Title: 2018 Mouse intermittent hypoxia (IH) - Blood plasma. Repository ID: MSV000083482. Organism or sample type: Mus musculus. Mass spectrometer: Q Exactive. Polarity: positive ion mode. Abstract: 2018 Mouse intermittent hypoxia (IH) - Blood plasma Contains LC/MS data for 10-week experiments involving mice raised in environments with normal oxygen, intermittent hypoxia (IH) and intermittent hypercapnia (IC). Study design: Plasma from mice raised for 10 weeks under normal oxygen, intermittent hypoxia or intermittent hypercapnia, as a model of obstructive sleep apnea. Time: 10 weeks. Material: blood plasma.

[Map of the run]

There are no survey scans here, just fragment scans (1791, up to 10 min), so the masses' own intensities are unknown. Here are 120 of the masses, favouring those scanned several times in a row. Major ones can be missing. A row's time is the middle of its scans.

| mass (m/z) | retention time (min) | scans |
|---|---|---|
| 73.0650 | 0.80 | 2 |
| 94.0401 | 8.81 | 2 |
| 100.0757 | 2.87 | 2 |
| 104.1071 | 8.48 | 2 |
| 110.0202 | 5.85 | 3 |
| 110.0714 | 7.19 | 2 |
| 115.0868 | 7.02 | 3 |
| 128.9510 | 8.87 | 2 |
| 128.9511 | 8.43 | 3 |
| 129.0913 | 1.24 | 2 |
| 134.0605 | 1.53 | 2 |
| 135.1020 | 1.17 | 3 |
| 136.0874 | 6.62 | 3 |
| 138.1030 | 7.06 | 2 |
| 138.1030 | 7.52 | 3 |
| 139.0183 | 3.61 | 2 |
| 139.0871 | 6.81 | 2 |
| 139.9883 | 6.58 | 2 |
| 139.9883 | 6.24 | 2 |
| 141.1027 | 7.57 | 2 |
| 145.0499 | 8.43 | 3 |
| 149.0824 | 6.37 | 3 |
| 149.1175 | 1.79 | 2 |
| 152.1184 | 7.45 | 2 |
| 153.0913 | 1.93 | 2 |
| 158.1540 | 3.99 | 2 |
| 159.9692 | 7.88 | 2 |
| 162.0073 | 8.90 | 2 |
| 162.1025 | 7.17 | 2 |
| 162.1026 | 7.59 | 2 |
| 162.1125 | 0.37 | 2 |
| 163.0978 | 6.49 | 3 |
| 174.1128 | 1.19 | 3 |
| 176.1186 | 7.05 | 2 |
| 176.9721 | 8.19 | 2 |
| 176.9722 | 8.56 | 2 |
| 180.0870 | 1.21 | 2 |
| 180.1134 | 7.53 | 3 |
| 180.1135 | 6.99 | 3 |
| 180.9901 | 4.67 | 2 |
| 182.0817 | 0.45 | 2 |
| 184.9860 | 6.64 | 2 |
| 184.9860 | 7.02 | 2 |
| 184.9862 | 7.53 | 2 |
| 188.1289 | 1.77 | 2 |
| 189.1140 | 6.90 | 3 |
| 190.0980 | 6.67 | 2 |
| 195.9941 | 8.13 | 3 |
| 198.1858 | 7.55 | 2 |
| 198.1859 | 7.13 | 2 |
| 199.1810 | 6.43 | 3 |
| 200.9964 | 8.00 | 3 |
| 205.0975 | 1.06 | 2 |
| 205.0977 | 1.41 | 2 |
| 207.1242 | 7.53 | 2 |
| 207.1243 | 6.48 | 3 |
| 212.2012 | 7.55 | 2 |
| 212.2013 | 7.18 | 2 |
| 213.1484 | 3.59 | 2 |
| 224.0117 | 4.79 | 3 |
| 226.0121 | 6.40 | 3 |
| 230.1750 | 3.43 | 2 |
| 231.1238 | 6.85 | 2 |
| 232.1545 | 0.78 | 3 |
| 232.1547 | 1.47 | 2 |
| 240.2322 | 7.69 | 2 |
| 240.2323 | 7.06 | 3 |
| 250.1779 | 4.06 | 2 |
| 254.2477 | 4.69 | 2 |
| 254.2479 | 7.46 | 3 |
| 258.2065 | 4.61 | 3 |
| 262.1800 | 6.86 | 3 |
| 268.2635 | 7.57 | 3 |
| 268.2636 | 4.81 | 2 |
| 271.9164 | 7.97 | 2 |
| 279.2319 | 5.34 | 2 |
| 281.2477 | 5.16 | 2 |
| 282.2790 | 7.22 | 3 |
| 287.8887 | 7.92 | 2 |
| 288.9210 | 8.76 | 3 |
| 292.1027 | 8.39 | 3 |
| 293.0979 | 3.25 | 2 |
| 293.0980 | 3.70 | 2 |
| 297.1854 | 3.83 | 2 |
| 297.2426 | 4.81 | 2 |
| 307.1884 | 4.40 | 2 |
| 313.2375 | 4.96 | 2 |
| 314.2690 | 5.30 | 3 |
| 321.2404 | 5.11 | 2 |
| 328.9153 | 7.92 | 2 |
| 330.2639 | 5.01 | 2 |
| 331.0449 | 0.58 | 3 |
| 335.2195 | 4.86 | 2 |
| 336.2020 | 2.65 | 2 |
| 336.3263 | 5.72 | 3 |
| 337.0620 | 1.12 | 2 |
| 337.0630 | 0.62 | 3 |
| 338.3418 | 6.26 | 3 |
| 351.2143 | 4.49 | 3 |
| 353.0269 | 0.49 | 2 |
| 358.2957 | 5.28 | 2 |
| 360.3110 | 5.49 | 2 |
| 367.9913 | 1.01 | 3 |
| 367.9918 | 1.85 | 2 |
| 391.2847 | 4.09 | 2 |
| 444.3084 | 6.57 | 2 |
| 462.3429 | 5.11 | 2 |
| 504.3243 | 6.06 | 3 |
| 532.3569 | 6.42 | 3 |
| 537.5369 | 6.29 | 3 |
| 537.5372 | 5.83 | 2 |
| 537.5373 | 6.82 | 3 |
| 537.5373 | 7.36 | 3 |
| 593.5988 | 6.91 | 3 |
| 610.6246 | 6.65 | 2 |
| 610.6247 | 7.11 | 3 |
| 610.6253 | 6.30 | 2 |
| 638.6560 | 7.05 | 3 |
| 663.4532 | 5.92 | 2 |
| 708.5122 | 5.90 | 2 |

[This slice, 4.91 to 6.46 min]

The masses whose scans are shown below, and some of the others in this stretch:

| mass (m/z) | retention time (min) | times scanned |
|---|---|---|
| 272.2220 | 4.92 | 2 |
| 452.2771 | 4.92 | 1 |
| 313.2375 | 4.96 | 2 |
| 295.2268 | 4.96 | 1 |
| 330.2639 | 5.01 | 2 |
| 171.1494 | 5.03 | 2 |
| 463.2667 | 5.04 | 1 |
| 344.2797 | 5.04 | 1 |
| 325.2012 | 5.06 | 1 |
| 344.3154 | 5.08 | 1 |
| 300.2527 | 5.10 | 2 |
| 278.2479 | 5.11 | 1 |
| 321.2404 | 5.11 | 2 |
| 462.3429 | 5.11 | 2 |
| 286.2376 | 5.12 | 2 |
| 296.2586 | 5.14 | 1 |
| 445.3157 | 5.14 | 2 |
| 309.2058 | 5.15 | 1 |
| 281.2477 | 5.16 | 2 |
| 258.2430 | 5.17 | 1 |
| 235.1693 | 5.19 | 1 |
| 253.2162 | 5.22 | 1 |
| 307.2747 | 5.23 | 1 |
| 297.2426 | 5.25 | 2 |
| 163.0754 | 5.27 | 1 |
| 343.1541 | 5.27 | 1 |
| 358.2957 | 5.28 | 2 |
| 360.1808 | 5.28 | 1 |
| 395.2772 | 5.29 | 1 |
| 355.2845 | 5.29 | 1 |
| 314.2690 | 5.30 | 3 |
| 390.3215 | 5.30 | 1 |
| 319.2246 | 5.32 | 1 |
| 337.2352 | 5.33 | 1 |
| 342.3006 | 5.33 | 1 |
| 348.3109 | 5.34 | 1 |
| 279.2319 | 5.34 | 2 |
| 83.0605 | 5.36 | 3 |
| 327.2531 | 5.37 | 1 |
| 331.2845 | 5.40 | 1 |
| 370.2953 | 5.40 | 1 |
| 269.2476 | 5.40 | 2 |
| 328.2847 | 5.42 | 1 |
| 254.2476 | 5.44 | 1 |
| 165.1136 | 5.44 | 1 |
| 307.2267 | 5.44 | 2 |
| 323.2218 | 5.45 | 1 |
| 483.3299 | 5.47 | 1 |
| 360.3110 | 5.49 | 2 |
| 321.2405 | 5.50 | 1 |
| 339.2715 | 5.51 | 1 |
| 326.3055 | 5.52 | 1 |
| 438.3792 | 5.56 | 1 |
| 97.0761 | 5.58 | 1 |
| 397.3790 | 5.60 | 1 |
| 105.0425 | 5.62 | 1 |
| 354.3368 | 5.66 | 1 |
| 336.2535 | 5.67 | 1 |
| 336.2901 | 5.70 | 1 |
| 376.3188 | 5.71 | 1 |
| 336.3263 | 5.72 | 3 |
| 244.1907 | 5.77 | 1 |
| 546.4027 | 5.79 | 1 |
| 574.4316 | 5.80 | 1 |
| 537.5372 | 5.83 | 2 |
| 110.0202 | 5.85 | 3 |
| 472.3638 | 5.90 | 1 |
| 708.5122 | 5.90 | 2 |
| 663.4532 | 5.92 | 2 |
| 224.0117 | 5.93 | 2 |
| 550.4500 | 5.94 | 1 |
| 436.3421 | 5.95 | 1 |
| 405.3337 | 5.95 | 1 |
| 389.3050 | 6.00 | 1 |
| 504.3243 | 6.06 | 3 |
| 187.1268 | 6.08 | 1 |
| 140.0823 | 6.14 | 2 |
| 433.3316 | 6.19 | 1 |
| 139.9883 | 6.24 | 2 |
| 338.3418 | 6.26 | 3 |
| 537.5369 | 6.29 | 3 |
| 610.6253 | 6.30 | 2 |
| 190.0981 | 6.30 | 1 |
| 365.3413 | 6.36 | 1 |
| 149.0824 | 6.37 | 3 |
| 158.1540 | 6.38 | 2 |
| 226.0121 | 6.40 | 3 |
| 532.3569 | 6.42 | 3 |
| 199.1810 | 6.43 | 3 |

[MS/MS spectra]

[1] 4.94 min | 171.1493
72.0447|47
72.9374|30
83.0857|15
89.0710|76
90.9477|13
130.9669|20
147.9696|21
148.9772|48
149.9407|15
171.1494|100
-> Ion formula C9H19N2O+; adduct and structure open. A better scan would help confirm this.

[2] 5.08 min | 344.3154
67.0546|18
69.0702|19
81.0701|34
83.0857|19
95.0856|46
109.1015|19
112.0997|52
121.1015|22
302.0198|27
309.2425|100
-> Low-mass fragments fit 121.1015 C9H13+, 109.1015 C8H13+, 95.0856 C7H11+, 83.0857 C6H11+, 81.0701 C6H9+, 69.0702 C5H9+, 67.0546 C5H7+. No confident formula. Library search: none.

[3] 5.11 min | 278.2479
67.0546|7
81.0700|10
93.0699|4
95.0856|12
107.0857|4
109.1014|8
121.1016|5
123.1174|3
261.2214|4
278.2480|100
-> Ion formula C18H32NO+; adduct and structure open.
Fragment ions: 67.0546 = C5H7+; 81.0700 = C6H9+; 93.0699 = C7H9+; 95.0856 = C7H11+; 107.0857 = C8H11+; 109.1014 = C8H13+; 121.1016 = C9H13+; 123.1174 = C9H15+; 261.2214 = C18H29O+ loss of NH3; 278.2480 = precursor

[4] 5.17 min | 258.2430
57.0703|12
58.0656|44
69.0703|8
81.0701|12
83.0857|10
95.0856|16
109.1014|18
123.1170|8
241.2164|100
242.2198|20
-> Ion formula C15H32NO2+; adduct and structure open.
Fragment ions: 57.0703 = C4H9+; 58.0656 = C3H8N+; 69.0703 = C5H9+; 81.0701 = C6H9+; 83.0857 = C6H11+; 95.0856 = C7H11+; 109.1014 = C8H13+; 123.1170 = C9H15+; 241.2164 = C15H29O2+ loss of NH3

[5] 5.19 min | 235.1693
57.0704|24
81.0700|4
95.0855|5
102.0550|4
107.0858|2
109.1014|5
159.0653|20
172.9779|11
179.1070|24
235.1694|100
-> Ion formula C15H23O2+; adduct and structure open.
Possible structures for C15H22O2 [M+H]+ (probability): 3,5-Ditert-butyl-4-hydroxybenzaldehyde, CC(C)(C)c1cc(C=O)cc(C(C)(C)C)c1O (15%); 3,5-Di-tert-butylsalicylaldehyde, CC(C)(C)c1cc(C=O)c(O)c(C(C)(C)C)c1 (9%); something else (76%)
Fragment ions: 57.0704 = C4H9+; 81.0700 = C6H9+; 95.0855 = C7H11+; 107.0858 = C8H11+; 109.1014 = C8H13+; 179.1070 = C11H15O2+ loss of C4H8; 235.1694 = precursor

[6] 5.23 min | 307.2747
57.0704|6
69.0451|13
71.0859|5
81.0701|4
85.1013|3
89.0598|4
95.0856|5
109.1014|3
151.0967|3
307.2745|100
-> Tentative composition C19H35N2O+.
Fragment ions: 57.0704 = C4H9+; 69.0451 = C3H5N2+; 71.0859 = C5H11+; 81.0701 = C6H9+; 85.1013 = C6H13+; 95.0856 = C7H11+; 109.1014 = C8H13+; 307.2745 = precursor

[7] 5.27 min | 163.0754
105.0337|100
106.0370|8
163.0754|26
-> Ion C10H11O2+, likely [M+H]+ of C10H10O2; structure open.
Possible structures for C10H10O2 [M+H]+ (probability): Benzoylacetone, CC(=O)CC(=O)c1ccccc1 (33%); Allyl benzoate, C=CCOC(=O)c1ccccc1 (14%); 1-(7-methoxycyclohepta-1,3,4,6-tetraen-1-yl)ethanone, COC1=CC=C=CC=C1C(C)=O (12%); something else (41%)
Fragment ions: 105.0337 = C7H5O+ loss of C3H6O; 163.0754 = precursor

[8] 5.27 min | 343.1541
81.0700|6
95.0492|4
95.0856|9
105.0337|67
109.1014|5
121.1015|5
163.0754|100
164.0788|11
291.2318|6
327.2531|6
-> Ion formula C20H23O5+; adduct and structure open. Class: Benzene and substituted derivatives.
Fragment ions: 81.0700 = C6H9+; 95.0492 = C6H7O+; 95.0856 = C7H11+; 105.0337 = C7H5O+; 109.1014 = C8H13+; 121.1015 = C9H13+; 163.0754 = C10H11O2+

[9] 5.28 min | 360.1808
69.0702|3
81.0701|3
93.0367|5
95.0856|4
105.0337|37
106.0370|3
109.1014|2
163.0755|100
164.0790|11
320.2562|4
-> Tentatively Di(propylene glycol) dibenzoate, CC(COCC(C)OC(=O)c1ccccc1)OC(=O)c1ccccc1 (C20H22O5, [M+NH4]+). Class: Benzene and substituted derivatives.
Possible structures for C20H22O5 [M+NH4]+ (probability): Di(propylene glycol) dibenzoate, CC(COCC(C)OC(=O)c1ccccc1)OC(=O)c1ccccc1 (61%); 2-(2-benzoyloxypropoxy)propyl benzoate, CC(COC(=O)c1ccccc1)OCC(C)OC(=O)c1ccccc1 (14%); 2-(1-benzoyloxypropan-2-yloxy)propyl benzoate, CC(COC(=O)c1ccccc1)OC(C)COC(=O)c1ccccc1 (6%); 3-(3-benzoyloxypropoxy)propyl benzoate, O=C(OCCCOCCCOC(=O)c1ccccc1)c1ccccc1 (4%); something else (15%)
Fragment ions: 95.0856 = C7H11+; 105.0337 = C7H5O+; 163.0755 = C10H11O2+

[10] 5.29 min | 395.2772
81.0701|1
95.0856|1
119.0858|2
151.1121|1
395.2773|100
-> A weak lead: MG 18:1;O, C21H40O5, [M+Na]+. This ion alone may not settle the call.
Fragment ions: 81.0701 = C6H9+; 95.0856 = C7H11+; 119.0858 = C9H11+; 151.1121 = C10H15O+; 395.2773 = precursor

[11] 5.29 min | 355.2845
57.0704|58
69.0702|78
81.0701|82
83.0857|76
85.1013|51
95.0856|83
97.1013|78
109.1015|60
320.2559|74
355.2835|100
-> Ion formula C21H39O4+; adduct and structure open. Class: Fatty Acyls.
Fragment ions: 57.0704 = C4H9+; 69.0702 = C5H9+; 81.0701 = C6H9+; 83.0857 = C6H11+; 85.1013 = C6H13+; 95.0856 = C7H11+; 97.1013 = C7H13+; 109.1015 = C8H13+; 355.2835 = precursor

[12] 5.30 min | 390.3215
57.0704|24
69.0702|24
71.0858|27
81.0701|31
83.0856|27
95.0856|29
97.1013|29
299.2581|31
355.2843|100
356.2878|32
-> Appears at about the same time as scan 10, and together they fit one molecule, C21H40O5, as [M+Na]+ there and [M+NH4]+ here. A weak lead: MG 18:1;O, C21H40O5, [M+NH4]+.
Fragment ions: 57.0704 = C4H9+; 69.0702 = C5H9+; 71.0858 = C5H11+; 81.0701 = C6H9+; 83.0856 = C6H11+; 95.0856 = C7H11+; 97.1013 = C7H13+; 299.2581 = C18H35O3+ loss of C3H9NO2; 355.2843 = C21H39O4+ loss of H2O + NH3

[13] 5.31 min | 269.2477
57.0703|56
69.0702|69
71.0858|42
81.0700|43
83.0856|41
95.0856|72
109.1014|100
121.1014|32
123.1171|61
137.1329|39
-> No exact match. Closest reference: FA 18:1 ([M+H]+ 283.2632), shifted by -14.0157 (-CH2). Likely C17H32O2, observed as [M+H]+. Probably one CH2 fewer (demethylated form or lower homolog); the site is not known. The link is tentative.
Fragment ions: 57.0703 = C4H9+; 69.0702 = C5H9+; 71.0858 = C5H11+; 81.0700 = C6H9+; 83.0856 = C6H11+; 95.0856 = C7H11+; 109.1014 = C8H13+; 121.1014 = C9H13+; 123.1171 = C9H15+; 137.1329 = C10H17+

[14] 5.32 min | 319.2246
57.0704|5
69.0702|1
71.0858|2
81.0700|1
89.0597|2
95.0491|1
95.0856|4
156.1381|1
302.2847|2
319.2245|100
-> Ion C18H32NaO3+, likely [M+Na]+ of C18H32O3; structure open.
Fragment ions: 57.0704 = C4H9+; 69.0702 = C5H9+; 71.0858 = C5H11+; 81.0700 = C6H9+; 95.0491 = C6H7O+; 95.0856 = C7H11+; 319.2245 = precursor

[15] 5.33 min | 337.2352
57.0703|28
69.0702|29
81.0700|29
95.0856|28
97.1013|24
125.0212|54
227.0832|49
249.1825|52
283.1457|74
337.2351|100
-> Ion formula C18H34NaO4+; adduct and structure open. This ion alone may not settle the call.
Fragment ions: 57.0703 = C4H9+; 69.0702 = C5H9+; 81.0700 = C6H9+; 95.0856 = C7H11+; 97.1013 = C7H13+; 125.0212 = C4H6NaO3+; 249.1825 = C14H26NaO2+ loss of C4H8O2; 337.2351 = precursor

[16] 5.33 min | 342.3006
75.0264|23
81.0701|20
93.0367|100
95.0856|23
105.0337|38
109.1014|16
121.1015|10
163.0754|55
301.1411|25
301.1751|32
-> Ion formula C20H40NO3+; adduct and structure open. A better scan would help confirm this. Much of the strong signal is not assigned to this ion.

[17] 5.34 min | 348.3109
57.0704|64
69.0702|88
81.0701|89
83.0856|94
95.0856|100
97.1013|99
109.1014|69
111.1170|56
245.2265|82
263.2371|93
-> Level 3: related to the [M+NH4]+ ion of Neodihydroprotolichesterinic acid, CC1C(=O)OC(CCCCCCCCCC(C)(C)C)C1C(=O)O, with +H4 (+4.0313 Da). Likely C19H38O4, observed as [M+NH4]+. Treat the relationship as a lead only.
Fragment ions: 57.0704 = C4H9+; 69.0702 = C5H9+; 81.0701 = C6H9+; 83.0856 = C6H11+; 95.0856 = C7H11+; 97.1013 = C7H13+; 109.1014 = C8H13+; 111.1170 = C8H15+; 245.2265 = C18H29+; 263.2371 = C18H31O+

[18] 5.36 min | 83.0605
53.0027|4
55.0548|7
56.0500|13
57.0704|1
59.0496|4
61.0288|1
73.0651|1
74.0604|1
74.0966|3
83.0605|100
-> Ion C4H7N2+, likely [M+H]+ of C4H6N2; structure open.

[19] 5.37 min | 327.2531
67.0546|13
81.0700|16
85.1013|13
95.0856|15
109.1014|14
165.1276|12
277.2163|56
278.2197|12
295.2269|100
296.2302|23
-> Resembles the [M+H-H2O]+ spectrum of FA 18:1;O methyl ester (m/z 295.2632); the precursor differs by +O2. Ion formula C19H35O4+. The scaffold is a hypothesis.
Fragment ions: 67.0546 = C5H7+; 81.0700 = C6H9+; 85.1013 = C6H13+; 95.0856 = C7H11+; 109.1014 = C8H13+; 165.1276 = C11H17O+; 277.2163 = C18H29O2+; 295.2269 = C18H31O3+ loss of CH4O

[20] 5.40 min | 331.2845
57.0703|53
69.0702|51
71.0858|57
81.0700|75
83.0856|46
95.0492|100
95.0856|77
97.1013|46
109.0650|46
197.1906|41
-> Elutes with scan 17, and the two masses fit one molecule, C19H38O4, as [M+NH4]+ there and [M+H]+ here. So this ion is probably C19H39O4+.
Fragment ions: 57.0703 = C4H9+; 69.0702 = C5H9+; 71.0858 = C5H11+; 81.0700 = C6H9+; 83.0856 = C6H11+; 95.0492 = C6H7O+; 95.0856 = C7H11+; 97.1013 = C7H13+; 109.0650 = C7H9O+; 197.1906 = C13H25O+

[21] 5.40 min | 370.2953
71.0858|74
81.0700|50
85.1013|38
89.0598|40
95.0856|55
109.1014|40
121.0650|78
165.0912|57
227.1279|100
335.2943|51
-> Ion C21H40NO4+, likely [M+NH4]+ of C21H36O4; structure open.
Fragment ions: 71.0858 = C5H11+; 81.0700 = C6H9+; 85.1013 = C6H13+; 95.0856 = C7H11+; 109.1014 = C8H13+; 121.0650 = C8H9O+; 165.0912 = C10H13O2+; 227.1279 = C12H19O4+

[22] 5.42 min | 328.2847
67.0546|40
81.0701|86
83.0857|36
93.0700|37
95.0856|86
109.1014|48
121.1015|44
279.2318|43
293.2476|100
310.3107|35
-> Ion C19H38NO3+, likely [M+NH4]+ of C19H34O3; structure open.
Fragment ions: 67.0546 = C5H7+; 81.0701 = C6H9+; 83.0857 = C6H11+; 93.0700 = C7H9+; 95.0856 = C7H11+; 109.1014 = C8H13+; 121.1015 = C9H13+; 279.2318 = C18H31O2+; 293.2476 = C19H33O2+ loss of H2O + NH3

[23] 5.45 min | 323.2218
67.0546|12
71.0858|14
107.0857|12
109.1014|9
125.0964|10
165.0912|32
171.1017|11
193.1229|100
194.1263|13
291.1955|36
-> Ion C19H31O4+, likely [M+H]+ of C19H30O4; structure open.
Fragment ions: 67.0546 = C5H7+; 71.0858 = C5H11+; 107.0857 = C8H11+; 109.1014 = C8H13+; 125.0964 = C8H13O+; 165.0912 = C10H13O2+; 171.1017 = C9H15O3+; 193.1229 = C12H17O2+; 291.1955 = C18H27O3+ loss of CH4O

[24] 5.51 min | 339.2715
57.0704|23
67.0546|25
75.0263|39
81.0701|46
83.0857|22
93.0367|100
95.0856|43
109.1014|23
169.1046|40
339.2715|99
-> Formula only (level 4): ion C21H39OS+; adduct uncertain.
Fragment ions: 57.0704 = C4H9+; 67.0546 = C5H7+; 75.0263 = C3H7S+; 81.0701 = C6H9+; 83.0857 = C6H11+; 93.0367 = C3H9OS+; 95.0856 = C7H11+; 109.1014 = C8H13+; 169.1046 = C10H17S+; 339.2715 = precursor

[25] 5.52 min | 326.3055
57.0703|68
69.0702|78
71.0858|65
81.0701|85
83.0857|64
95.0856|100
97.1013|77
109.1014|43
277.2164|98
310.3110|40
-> Ion formula C20H40NO2+; adduct and structure open.
Fragment ions: 57.0703 = C4H9+; 69.0702 = C5H9+; 71.0858 = C5H11+; 81.0701 = C6H9+; 83.0857 = C6H11+; 95.0856 = C7H11+; 97.1013 = C7H13+; 109.1014 = C8H13+

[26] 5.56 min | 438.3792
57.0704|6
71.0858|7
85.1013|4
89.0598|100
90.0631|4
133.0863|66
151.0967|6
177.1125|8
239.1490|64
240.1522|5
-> Ion C23H52NO6+, likely [M+NH4]+ of C23H48O6; structure open. Class: Organooxygen compounds.
Possible structures for C23H48O6 [M+NH4]+ (probability): 2-[2-[2-[2-(2-tridecoxyethoxy)ethoxy]ethoxy]ethoxy]ethanol, CCCCCCCCCCCCCOCCOCCOCCOCCOCCO (22%); CCCCCCCCCCCC(C)OCCOCCOCCOCCOCCO (in silico) (5%); something else (73%)
Fragment ions: 57.0704 = C4H9+; 71.0858 = C5H11+; 85.1013 = C6H13+; 151.0967 = C6H15O4+; 239.1490 = C10H23O6+

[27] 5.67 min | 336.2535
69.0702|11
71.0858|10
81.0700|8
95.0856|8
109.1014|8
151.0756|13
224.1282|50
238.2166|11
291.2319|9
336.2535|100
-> Tentative composition C20H34NO3+.
Fragment ions: 69.0702 = C5H9+; 71.0858 = C5H11+; 81.0700 = C6H9+; 95.0856 = C7H11+; 109.1014 = C8H13+; 151.0756 = C9H11O2+; 224.1282 = C12H18NO3+; 238.2166 = C15H28NO+ loss of C5H6O2; 291.2319 = C19H31O2+ loss of CH3NO; 336.2535 = precursor

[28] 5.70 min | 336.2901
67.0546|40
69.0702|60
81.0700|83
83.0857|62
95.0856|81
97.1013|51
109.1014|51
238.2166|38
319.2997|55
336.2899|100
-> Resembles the [M+H-H2O]+ spectrum of FA 20:2;O (m/z 307.2632); the precursor differs by +CH3N. That gives C21H38NO2+. Treat the relationship as a lead only.
Fragment ions: 67.0546 = C5H7+; 69.0702 = C5H9+; 81.0700 = C6H9+; 83.0857 = C6H11+; 95.0856 = C7H11+; 97.1013 = C7H13+; 109.1014 = C8H13+; 336.2899 = precursor

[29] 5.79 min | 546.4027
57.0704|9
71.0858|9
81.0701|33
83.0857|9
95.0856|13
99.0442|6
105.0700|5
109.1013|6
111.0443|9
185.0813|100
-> Low-mass fragments fit 111.0443 C6H7O2+, 109.1013 C8H13+, 105.0700 C8H9+, 99.0442 C5H7O2+, 95.0856 C7H11+, 83.0857 C6H11+, 81.0701 C6H9+, 71.0858 C5H11+, 57.0704 C4H9+. No confident formula. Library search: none.

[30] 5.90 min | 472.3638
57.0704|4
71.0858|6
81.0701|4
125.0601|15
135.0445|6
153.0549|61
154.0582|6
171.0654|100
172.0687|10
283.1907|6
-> Ion C26H50NO6+, likely [M+NH4]+ of C26H46O6; structure open.
Fragment ions: 57.0704 = C4H9+; 71.0858 = C5H11+; 81.0701 = C6H9+; 125.0601 = C7H9O2+; 135.0445 = C8H7O2+; 153.0549 = C8H9O3+; 171.0654 = C8H11O4+; 283.1907 = C16H27O4+

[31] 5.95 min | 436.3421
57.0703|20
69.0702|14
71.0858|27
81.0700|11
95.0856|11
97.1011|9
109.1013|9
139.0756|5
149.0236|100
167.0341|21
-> Ion formula C26H46NO4+; adduct and structure open. Class: Benzene and substituted derivatives.
Fragment ions: 57.0703 = C4H9+; 69.0702 = C5H9+; 71.0858 = C5H11+; 81.0700 = C6H9+; 95.0856 = C7H11+; 97.1011 = C7H13+; 109.1013 = C8H13+; 139.0756 = C8H11O2+; 149.0236 = C8H5O3+; 167.0341 = C8H7O4+

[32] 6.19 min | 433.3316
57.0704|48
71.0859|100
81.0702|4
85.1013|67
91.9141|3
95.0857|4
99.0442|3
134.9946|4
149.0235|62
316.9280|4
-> Ion formula C27H45O4+; adduct and structure open. Class: Benzene and substituted derivatives.
Fragment ions: 57.0704 = C4H9+; 71.0859 = C5H11+; 85.1013 = C6H13+; 149.0235 = C8H5O3+

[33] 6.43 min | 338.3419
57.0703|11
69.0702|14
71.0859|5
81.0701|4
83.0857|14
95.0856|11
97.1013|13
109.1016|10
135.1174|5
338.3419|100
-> Tentative: FA 22:1 amide (C22H43NO, [M+H]+). Compound class: fatty acid amide.
Fragment ions: 57.0703 = C4H9+; 69.0702 = C5H9+; 71.0859 = C5H11+; 81.0701 = C6H9+; 83.0857 = C6H11+; 95.0856 = C7H11+; 97.1013 = C7H13+; 109.1016 = C8H13+; 135.1174 = C10H15+; 338.3419 = precursor

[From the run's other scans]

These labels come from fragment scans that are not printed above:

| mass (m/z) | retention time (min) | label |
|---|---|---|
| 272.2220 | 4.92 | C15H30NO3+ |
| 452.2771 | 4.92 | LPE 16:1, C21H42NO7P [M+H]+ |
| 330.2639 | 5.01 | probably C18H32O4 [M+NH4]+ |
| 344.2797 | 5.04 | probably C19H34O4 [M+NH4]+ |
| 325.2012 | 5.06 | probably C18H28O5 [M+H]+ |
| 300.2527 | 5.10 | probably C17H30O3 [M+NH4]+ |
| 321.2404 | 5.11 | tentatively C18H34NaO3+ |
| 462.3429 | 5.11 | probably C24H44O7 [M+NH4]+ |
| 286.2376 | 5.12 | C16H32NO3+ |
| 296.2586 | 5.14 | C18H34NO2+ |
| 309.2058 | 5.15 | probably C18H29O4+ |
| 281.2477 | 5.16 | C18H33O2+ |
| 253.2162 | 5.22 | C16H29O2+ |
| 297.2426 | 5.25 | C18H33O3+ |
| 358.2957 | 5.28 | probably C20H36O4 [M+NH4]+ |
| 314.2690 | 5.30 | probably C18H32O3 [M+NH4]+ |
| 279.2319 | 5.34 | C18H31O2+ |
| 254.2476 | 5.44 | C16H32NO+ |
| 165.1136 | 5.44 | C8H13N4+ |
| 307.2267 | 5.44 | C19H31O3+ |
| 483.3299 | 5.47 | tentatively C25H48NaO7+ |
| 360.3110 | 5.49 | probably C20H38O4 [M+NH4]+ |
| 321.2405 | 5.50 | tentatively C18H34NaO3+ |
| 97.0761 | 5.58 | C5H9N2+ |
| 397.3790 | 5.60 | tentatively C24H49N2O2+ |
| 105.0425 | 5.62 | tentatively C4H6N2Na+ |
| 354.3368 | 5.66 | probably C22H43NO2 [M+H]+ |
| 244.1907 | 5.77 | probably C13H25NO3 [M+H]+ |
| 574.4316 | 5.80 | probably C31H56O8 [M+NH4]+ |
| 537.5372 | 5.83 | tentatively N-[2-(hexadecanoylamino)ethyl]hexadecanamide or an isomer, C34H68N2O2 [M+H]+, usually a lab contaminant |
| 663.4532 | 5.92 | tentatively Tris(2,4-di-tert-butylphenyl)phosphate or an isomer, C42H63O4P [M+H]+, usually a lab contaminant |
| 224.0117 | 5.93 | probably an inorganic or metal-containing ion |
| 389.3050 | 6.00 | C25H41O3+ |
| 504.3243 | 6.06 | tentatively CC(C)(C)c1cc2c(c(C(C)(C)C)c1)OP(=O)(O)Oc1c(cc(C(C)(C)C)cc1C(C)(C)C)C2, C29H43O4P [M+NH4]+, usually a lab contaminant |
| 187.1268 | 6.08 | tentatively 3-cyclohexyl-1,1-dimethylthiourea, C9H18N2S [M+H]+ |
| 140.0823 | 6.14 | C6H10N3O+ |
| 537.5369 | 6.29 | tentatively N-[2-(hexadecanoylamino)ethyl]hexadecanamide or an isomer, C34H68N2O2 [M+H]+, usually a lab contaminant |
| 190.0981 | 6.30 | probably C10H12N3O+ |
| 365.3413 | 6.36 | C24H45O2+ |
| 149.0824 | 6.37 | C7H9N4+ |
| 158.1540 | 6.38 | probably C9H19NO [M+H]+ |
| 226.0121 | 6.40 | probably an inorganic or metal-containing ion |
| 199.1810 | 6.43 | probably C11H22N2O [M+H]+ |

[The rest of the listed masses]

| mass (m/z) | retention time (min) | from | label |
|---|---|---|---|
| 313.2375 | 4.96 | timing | probably [M+H]+ of the molecule that gives 330.2639 (C18H32O4) |
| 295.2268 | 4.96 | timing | probably [M+H-H2O]+ of the molecule that gives 330.2639 (C18H32O4) |
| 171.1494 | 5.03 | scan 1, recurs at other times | probably C9H19N2O+ (perhaps background, or a peak's tail) |
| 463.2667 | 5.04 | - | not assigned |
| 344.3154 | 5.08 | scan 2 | not assigned |
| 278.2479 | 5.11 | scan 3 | C18H32NO+ |
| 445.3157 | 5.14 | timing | probably [M+H]+ of the molecule that gives 462.3429 (C24H44O7) |
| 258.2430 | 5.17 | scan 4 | C15H32NO2+ |
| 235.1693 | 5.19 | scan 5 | C15H23O2+ |
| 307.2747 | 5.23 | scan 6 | tentatively C19H35N2O+ |
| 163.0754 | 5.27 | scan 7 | probably C10H10O2 [M+H]+ |
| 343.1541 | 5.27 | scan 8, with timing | probably [M+H]+ of the molecule that gives 360.1808 (tentatively Di(propylene glycol) dibenzoate), usually a lab contaminant |
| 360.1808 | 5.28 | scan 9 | tentatively Di(propylene glycol) dibenzoate, C20H22O5 [M+NH4]+, usually a lab contaminant |
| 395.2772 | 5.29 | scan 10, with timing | probably [M+Na]+ of the molecule that gives 390.3215 (tentatively MG 18:1;O) |
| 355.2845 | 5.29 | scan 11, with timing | probably [M+H-H2O]+ of the molecule that gives 390.3215 (tentatively MG 18:1;O) |
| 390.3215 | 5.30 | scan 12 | tentatively MG 18:1;O, C21H40O5 [M+NH4]+ |
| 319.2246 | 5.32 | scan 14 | probably C18H32O3 [M+Na]+ |
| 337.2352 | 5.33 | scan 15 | probably C18H34NaO4+ |
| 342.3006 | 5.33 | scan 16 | probably C20H40NO3+ (the spectrum may be mixed) |
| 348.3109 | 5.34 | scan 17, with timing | probably [M+NH4]+ of the molecule that gives 331.2845 (C19H38O4) |
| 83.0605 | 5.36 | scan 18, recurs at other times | probably C4H6N2 [M+H]+ (perhaps background, or a peak's tail) |
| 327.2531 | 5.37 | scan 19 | C19H35O4+ |
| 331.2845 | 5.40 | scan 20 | probably C19H38O4 [M+H]+ |
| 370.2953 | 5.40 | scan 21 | probably C21H36O4 [M+NH4]+ |
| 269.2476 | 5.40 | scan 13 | probably C17H32O2 [M+H]+ |
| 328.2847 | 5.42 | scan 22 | probably C19H34O3 [M+NH4]+ |
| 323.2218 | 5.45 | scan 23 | probably C19H30O4 [M+H]+ |
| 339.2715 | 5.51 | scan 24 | C21H39OS+ |
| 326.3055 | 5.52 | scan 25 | C20H40NO2+ |
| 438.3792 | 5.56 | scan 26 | probably C23H48O6 [M+NH4]+ |
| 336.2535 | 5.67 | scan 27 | tentatively C20H34NO3+ |
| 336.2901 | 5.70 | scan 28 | C21H38NO2+ |
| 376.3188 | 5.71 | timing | probably [M+Na]+ of the molecule that gives 354.3368 (C22H43NO2) |
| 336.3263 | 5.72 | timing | probably [M+H-H2O]+ of the molecule that gives 354.3368 (C22H43NO2) |
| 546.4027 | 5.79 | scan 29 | not assigned |
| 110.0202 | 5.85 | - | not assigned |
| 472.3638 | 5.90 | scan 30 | probably C26H46O6 [M+NH4]+ |
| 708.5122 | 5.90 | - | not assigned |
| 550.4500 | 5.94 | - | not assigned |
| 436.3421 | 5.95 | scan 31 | C26H46NO4+ |
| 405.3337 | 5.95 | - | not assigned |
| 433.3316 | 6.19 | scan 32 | C27H45O4+ |
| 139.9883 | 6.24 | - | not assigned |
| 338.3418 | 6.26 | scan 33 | tentatively FA 22:1 amide or an isomer, C22H43NO [M+H]+, usually a lab contaminant |
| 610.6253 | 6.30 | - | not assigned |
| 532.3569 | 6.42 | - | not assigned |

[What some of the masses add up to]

- At 5.01 min, 3 masses probably come from one molecule, C18H32O4: 330.2639 [M+NH4]+, 313.2375 [M+H]+ and 295.2268 [M+H-H2O]+.
- At 5.11 min, 2 masses probably come from one molecule, C24H44O7: 462.3429 [M+NH4]+ and 445.3157 [M+H]+.
- At 5.28 min, 2 masses probably come from one molecule, tentatively Di(propylene glycol) dibenzoate (C20H22O5), usually a lab contaminant: 360.1808 [M+NH4]+ and 343.1541 [M+H]+.
- At 5.30 min, 3 masses probably come from one molecule, tentatively MG 18:1;O (C21H40O5): 390.3215 [M+NH4]+, 395.2772 [M+Na]+ and 355.2845 [M+H-H2O]+.
- At 5.40 min, 2 masses probably come from one molecule, C19H38O4: 331.2845 [M+H]+ and 348.3109 [M+NH4]+.
- At 5.66 min, 3 masses probably come from one molecule, C22H43NO2: 354.3368 [M+H]+, 376.3188 [M+Na]+ and 336.3263 [M+H-H2O]+.